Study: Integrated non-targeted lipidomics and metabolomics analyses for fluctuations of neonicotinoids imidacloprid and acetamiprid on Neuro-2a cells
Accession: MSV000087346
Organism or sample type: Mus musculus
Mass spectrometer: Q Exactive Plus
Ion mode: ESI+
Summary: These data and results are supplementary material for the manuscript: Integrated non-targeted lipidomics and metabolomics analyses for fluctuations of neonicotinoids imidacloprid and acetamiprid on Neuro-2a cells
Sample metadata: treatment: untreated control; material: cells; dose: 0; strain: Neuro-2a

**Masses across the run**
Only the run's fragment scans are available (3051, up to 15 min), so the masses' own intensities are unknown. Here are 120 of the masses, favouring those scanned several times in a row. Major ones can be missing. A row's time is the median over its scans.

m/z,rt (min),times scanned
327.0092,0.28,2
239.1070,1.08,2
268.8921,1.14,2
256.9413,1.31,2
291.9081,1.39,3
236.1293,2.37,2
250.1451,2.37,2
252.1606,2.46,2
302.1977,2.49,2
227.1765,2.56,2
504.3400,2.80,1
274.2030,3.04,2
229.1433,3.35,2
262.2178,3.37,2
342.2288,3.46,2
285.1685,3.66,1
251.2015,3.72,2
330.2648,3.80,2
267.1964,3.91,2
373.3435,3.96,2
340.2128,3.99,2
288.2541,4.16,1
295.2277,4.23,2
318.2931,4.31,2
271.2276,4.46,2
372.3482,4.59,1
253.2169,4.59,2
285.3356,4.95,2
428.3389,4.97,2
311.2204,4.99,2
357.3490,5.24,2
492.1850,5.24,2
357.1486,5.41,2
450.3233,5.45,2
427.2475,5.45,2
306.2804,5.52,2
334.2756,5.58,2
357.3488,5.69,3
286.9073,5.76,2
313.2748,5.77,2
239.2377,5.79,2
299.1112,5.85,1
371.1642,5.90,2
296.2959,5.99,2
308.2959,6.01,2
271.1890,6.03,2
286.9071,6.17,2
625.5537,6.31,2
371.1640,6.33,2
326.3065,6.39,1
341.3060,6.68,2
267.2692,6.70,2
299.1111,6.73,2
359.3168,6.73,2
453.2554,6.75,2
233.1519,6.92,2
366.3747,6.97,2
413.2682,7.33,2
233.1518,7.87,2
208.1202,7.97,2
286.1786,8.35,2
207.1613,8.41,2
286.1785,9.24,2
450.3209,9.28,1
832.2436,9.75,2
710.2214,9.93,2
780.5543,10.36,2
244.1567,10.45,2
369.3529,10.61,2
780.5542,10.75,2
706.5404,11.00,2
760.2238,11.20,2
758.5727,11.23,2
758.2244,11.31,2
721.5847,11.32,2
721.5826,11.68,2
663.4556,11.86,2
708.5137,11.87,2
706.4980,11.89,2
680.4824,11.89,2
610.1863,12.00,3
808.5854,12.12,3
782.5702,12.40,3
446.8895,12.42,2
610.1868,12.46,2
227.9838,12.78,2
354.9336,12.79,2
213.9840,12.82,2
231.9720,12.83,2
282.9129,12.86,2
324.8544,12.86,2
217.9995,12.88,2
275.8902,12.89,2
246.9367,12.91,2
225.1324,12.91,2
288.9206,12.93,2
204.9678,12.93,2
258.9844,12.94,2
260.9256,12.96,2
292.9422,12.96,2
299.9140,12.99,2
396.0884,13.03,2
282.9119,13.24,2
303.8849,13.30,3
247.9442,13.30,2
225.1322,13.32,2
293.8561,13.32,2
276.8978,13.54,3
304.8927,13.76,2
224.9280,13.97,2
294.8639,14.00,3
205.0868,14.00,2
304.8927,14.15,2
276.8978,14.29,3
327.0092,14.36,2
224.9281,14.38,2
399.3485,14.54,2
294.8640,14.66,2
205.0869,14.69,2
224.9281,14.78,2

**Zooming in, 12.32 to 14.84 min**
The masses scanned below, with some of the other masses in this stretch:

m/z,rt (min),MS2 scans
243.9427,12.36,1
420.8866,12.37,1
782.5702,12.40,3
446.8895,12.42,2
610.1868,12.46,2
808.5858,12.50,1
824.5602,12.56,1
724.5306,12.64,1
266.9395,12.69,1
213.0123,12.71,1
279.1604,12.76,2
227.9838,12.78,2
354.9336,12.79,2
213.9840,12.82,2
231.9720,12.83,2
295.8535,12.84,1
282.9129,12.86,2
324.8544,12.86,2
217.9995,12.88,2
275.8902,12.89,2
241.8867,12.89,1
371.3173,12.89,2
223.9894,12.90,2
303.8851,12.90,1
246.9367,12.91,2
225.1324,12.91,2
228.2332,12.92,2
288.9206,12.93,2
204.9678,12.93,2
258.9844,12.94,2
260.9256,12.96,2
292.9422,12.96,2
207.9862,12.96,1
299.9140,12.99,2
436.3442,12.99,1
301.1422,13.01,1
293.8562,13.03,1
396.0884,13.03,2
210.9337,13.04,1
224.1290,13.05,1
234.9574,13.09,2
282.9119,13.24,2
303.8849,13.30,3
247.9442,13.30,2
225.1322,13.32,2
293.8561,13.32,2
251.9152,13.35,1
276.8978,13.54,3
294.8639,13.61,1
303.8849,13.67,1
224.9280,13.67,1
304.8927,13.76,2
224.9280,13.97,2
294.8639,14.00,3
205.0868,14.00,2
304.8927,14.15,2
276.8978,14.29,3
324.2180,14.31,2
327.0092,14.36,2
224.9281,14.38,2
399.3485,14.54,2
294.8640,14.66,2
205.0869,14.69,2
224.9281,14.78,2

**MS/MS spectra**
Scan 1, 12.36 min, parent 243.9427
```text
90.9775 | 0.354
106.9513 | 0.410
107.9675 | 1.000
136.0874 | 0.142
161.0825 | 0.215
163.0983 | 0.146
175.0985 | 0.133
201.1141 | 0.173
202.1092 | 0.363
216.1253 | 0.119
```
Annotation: No annotation.

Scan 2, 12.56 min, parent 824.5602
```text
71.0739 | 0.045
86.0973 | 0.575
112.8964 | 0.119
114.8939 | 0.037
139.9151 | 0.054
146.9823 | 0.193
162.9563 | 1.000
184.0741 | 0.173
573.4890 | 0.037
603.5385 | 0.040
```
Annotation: Small ions: 86.0973 C5H12N+. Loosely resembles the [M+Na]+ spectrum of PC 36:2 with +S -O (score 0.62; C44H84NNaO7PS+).

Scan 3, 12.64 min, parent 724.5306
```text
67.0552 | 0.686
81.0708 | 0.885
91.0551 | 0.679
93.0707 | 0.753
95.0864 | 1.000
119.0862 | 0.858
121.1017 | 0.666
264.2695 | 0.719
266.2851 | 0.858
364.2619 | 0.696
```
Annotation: [M+H]+ of C41H74NO7P. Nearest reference: PE O-36:5; the fit is partial. Only the total of carbons and double bonds is known. Compound class: ether phosphatidylethanolamine.
Fragment ions:
  m/z 91.0551 C7H7+
  m/z 93.0707 C7H9+
  m/z 95.0864 C7H11+
  m/z 119.0862 C9H11+
  m/z 121.1017 C9H13+
  m/z 266.2851 C18H36N+
  m/z 364.2619 C22H36O4+•

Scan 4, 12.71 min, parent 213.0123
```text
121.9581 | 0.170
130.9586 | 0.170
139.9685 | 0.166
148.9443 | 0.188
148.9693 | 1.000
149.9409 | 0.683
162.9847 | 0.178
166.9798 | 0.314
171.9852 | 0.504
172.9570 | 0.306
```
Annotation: Reads as inorganic or metal-containing ion. Confidence 0.80.

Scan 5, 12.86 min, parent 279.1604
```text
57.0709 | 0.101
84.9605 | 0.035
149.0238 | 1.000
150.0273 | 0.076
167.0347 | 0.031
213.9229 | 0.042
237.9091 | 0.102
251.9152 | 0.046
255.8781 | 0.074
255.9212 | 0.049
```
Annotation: C16H23O4+; most likely C16H22O4 as [M+H]+. No structure assigned. Confidence 0.88. Likely class: Benzene and substituted derivatives.
Fragment ions:
  m/z 57.0709 C4H9+
  m/z 149.0238 C8H5O3+ (loss of C8H18O)
Structure candidates for C16H22O4 [M+H]+, most likely first:
  Diisobutyl phthalate, CC(C)COC(=O)c1ccccc1C(=O)OCC(C)C: 22%
  Dibutyl phthalate, CCCCOC(=O)c1ccccc1C(=O)OCCCC: 11%
  Octyl hydrogen phthalate, CCCCCCCCOC(=O)c1ccccc1C(=O)O: 6%
  other: 61%

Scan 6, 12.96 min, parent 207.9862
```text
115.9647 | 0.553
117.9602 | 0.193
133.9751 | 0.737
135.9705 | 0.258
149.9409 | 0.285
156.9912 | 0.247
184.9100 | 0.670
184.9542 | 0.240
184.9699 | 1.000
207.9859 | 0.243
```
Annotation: Reads as inorganic or metal-containing ion. Confidence 0.80.

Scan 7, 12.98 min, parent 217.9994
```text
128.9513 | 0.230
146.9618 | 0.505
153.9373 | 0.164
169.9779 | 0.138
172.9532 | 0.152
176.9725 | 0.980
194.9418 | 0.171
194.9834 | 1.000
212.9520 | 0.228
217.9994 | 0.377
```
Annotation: Reads as inorganic or metal-containing ion. Confidence 0.80.

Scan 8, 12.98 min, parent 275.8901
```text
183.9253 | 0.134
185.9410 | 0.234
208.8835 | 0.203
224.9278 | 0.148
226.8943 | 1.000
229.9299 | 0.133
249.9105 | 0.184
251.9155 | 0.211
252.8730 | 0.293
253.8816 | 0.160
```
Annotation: Reads as inorganic or metal-containing ion. Confidence 0.80.

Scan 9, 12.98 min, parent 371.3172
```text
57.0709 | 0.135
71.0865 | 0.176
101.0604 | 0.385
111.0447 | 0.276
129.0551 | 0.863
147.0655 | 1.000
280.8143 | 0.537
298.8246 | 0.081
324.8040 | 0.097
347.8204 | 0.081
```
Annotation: [M+H]+ of C22H42O4; best candidate, uncertain: Di(2-ethylhexyl) adipate, CCCCC(CC)COC(=O)CCCCC(=O)OCC(CC)CCCC. Confidence 0.68.
Fragment ions:
  m/z 57.0709 C4H9+
  m/z 71.0865 C5H11+
  m/z 101.0604 C5H9O2+
  m/z 111.0447 C6H7O2+
  m/z 129.0551 C6H9O3+
  m/z 147.0655 C6H11O4+
Structure candidates for C22H42O4 [M+H]+, most likely first:
  Di(2-ethylhexyl) adipate, CCCCC(CC)COC(=O)CCCCC(=O)OCC(CC)CCCC: 68%
  other: 32%

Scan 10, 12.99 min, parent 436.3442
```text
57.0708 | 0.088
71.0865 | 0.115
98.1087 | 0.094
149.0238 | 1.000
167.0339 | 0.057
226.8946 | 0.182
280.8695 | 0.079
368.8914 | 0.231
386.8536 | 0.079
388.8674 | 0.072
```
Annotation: Ion formula probably C26H46NO4+. This scan alone may not settle the call. Confidence 0.88.
Fragment ions:
  m/z 57.0708 C4H9+
  m/z 71.0865 C5H11+
  m/z 149.0238 C8H5O3+

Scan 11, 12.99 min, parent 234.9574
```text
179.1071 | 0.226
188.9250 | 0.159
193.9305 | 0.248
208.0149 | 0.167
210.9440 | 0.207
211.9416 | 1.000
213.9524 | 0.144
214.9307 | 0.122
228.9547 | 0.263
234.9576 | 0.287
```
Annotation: Reads as inorganic or metal-containing ion. Confidence 0.80.

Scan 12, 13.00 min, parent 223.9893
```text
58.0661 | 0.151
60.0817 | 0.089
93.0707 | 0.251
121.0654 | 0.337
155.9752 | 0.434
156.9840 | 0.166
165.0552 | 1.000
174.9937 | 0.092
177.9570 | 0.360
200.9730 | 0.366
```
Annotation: Reads as inorganic or metal-containing ion. This scan alone may not settle the call. Confidence 0.78.

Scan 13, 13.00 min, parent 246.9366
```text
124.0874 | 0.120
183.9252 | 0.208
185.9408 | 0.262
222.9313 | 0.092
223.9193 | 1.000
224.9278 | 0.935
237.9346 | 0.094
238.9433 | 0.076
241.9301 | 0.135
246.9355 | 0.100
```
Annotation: Reads as inorganic or metal-containing ion. Confidence 0.80.

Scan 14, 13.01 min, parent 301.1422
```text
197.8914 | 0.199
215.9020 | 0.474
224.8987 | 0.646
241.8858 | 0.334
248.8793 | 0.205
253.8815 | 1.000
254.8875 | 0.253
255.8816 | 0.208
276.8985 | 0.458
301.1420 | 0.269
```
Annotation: Ion formula probably C16H22NaO4+. Another ion of the same compound would help confirm this. Much of the strong signal is not assigned to this ion.

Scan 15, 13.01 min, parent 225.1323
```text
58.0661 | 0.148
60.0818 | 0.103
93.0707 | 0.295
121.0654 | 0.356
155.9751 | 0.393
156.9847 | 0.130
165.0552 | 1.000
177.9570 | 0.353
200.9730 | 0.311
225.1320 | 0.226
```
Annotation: Ion formula probably C12H18NO3+. The selected precursor is its M+1 isotope peak. Confidence 0.75.

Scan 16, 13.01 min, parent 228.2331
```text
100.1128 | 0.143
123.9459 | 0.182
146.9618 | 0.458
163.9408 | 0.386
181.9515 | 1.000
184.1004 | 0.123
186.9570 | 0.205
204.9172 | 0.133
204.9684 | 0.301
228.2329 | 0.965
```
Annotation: Ion formula probably C14H30NO+. Much of the strong signal is not assigned to this ion.

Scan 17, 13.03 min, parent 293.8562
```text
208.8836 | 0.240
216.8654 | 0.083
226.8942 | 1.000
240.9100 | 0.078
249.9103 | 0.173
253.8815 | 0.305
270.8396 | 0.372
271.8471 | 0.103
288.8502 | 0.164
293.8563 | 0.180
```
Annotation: Reads as inorganic or metal-containing ion. Confidence 0.80.

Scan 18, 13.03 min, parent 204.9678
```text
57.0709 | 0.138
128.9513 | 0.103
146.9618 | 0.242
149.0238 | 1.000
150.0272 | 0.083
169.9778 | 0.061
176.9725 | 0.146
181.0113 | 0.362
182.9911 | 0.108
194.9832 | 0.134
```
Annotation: Reads as inorganic or metal-containing ion. Confidence 0.80.

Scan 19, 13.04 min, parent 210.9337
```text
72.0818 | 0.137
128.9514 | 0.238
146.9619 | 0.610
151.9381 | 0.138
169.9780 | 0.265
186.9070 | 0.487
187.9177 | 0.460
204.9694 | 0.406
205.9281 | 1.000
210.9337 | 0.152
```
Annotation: Reads as inorganic or metal-containing ion. Confidence 0.80.

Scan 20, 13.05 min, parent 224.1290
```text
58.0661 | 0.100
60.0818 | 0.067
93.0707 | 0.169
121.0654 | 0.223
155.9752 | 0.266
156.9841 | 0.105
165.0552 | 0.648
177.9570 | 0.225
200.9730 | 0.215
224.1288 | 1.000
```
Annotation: Ion formula probably C12H18NO3+. Confidence 0.76.
Fragment ions:
  m/z 58.0661 C3H8N+ (loss of C9H10O3)
  m/z 60.0818 C3H10N+ (loss of C9H8O3)
  m/z 93.0707 C7H9+ (loss of C5H9NO3)
  m/z 121.0654 C8H9O+ (loss of C4H9NO2)
  m/z 165.0552 C9H9O3+ (loss of C3H9N)
  m/z 224.1288 precursor

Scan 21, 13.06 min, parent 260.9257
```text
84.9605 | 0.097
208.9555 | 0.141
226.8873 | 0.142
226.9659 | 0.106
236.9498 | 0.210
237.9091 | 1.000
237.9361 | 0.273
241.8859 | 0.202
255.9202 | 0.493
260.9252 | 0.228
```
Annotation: Reads as inorganic or metal-containing ion. Confidence 0.80.

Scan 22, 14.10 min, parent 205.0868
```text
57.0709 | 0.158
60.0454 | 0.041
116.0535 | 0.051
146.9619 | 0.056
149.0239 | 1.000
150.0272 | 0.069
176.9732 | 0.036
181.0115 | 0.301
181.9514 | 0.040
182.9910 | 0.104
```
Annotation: Composition C12H13O3+; not identified further. Confidence 0.99.
Fragment ions:
  m/z 57.0709 C4H9+ (loss of C8H4O3)
  m/z 149.0239 C8H5O3+ (loss of C4H8)
Structure candidates for C12H14O4 [M+H-H2O]+, most likely first:
  Diethyl phthalate, CCOC(=O)c1ccccc1C(=O)OCC: 14%
  Monobutyl phthalate, CCCCOC(=O)c1ccccc1C(=O)O: 11%
  other: 75%

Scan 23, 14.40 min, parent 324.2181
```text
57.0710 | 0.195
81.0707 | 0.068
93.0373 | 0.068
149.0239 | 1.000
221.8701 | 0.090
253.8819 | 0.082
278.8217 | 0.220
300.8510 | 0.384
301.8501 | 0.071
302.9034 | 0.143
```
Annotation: C18H30NO4+; most likely C18H26O4 as [M+NH4]+. No structure assigned. Confidence 0.93. Likely class: Benzene and substituted derivatives.
Fragment ions:
  m/z 57.0710 C4H9+
  m/z 81.0707 C6H9+
  m/z 149.0239 C8H5O3+
Structure candidates for C18H26O4 [M+NH4]+, most likely first:
  Decyl hydrogen phthalate, CCCCCCCCCCOC(=O)c1ccccc1C(=O)O: 6%
  Dipentyl phthalate, CCCCCOC(=O)c1ccccc1C(=O)OCCCCC: 5%
  Monoisodecyl phthalate, CC(C)CCCCCCCOC(=O)c1ccccc1C(=O)O: 3%
  other: 86%

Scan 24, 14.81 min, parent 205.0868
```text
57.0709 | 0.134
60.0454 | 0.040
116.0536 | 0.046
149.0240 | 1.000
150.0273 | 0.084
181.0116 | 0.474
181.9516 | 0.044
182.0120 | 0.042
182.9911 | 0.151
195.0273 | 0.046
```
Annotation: Composition C12H13O3+; not identified further. Confidence 0.92.
Fragment ions:
  m/z 57.0709 C4H9+ (loss of C8H4O3)
  m/z 149.0240 C8H5O3+ (loss of C4H8)
Structure candidates for C12H14O4 [M+H-H2O]+, most likely first:
  Diethyl phthalate, CCOC(=O)c1ccccc1C(=O)OCC: 23%
  Monobutyl phthalate, CCCCOC(=O)c1ccccc1C(=O)O: 10%
  other: 67%

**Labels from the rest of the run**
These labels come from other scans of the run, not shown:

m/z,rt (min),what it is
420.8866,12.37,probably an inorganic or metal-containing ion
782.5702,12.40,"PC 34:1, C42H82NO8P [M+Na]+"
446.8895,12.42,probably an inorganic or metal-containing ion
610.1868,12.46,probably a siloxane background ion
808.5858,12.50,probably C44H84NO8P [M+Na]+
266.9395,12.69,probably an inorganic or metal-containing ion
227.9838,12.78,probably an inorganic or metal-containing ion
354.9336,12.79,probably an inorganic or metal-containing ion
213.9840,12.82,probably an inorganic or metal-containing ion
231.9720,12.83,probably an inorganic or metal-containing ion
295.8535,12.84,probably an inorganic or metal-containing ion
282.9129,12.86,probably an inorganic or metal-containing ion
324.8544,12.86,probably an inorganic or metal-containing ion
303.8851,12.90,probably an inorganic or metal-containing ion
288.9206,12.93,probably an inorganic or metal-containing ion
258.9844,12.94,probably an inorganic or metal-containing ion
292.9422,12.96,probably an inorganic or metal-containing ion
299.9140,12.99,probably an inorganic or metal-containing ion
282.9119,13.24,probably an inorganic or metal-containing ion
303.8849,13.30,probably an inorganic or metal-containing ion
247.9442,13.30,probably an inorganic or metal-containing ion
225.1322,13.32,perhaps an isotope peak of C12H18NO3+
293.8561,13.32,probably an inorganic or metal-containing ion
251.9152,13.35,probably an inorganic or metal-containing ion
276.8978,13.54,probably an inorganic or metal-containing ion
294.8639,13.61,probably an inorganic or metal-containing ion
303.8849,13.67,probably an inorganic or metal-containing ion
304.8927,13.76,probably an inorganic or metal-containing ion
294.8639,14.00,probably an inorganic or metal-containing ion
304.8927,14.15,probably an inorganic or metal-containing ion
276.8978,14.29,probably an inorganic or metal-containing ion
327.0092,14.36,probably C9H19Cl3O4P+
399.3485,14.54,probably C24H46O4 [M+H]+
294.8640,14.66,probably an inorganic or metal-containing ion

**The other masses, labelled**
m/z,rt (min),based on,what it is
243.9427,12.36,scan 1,not assigned
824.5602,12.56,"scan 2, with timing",probably [M+K]+ of the molecule that gives 808.5858 (C44H84NO8P)
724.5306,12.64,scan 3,"tentatively PE O-36:5 or an isomer, C41H74NO7P [M+H]+"
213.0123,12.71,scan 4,probably an inorganic or metal-containing ion
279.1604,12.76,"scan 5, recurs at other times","probably C16H22O4 [M+H]+ (perhaps background, or a peak's tail)"
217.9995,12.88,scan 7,probably an inorganic or metal-containing ion
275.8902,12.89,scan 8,probably an inorganic or metal-containing ion
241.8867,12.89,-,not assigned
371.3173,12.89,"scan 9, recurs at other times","tentatively Di(2-ethylhexyl) adipate, C22H42O4 [M+H]+, usually a lab contaminant (perhaps background, or a peak's tail)"
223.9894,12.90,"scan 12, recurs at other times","probably an inorganic or metal-containing ion (perhaps background, or a peak's tail)"
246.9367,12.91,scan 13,probably an inorganic or metal-containing ion
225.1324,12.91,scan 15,perhaps an isotope peak of C12H18NO3+
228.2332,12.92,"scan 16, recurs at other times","tentatively C14H30NO+ (the spectrum may be mixed) (perhaps background, or a peak's tail)"
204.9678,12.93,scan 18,probably an inorganic or metal-containing ion
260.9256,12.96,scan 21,probably an inorganic or metal-containing ion
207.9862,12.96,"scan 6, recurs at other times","probably an inorganic or metal-containing ion (perhaps background, or a peak's tail)"
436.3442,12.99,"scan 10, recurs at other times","tentatively C26H46NO4+ (perhaps background, or a peak's tail)"
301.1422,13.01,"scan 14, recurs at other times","tentatively C16H22NaO4+ (the spectrum may be mixed) (perhaps background, or a peak's tail)"
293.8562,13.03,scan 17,probably an inorganic or metal-containing ion
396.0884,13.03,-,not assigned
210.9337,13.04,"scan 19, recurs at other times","probably an inorganic or metal-containing ion (perhaps background, or a peak's tail)"
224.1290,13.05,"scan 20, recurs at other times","tentatively C12H18NO3+ (perhaps background, or a peak's tail)"
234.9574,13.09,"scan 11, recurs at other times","probably an inorganic or metal-containing ion (perhaps background, or a peak's tail)"
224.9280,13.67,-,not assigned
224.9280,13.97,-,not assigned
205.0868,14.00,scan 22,C12H13O3+
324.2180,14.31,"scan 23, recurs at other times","probably C18H26O4 [M+NH4]+ (perhaps background, or a peak's tail)"
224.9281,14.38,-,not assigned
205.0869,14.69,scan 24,C12H13O3+
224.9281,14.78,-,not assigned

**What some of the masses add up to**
- At 12.50 min, 2 masses probably come from one molecule, C44H84NO8P: 808.5858 [M+Na]+ and 824.5602 [M+K]+.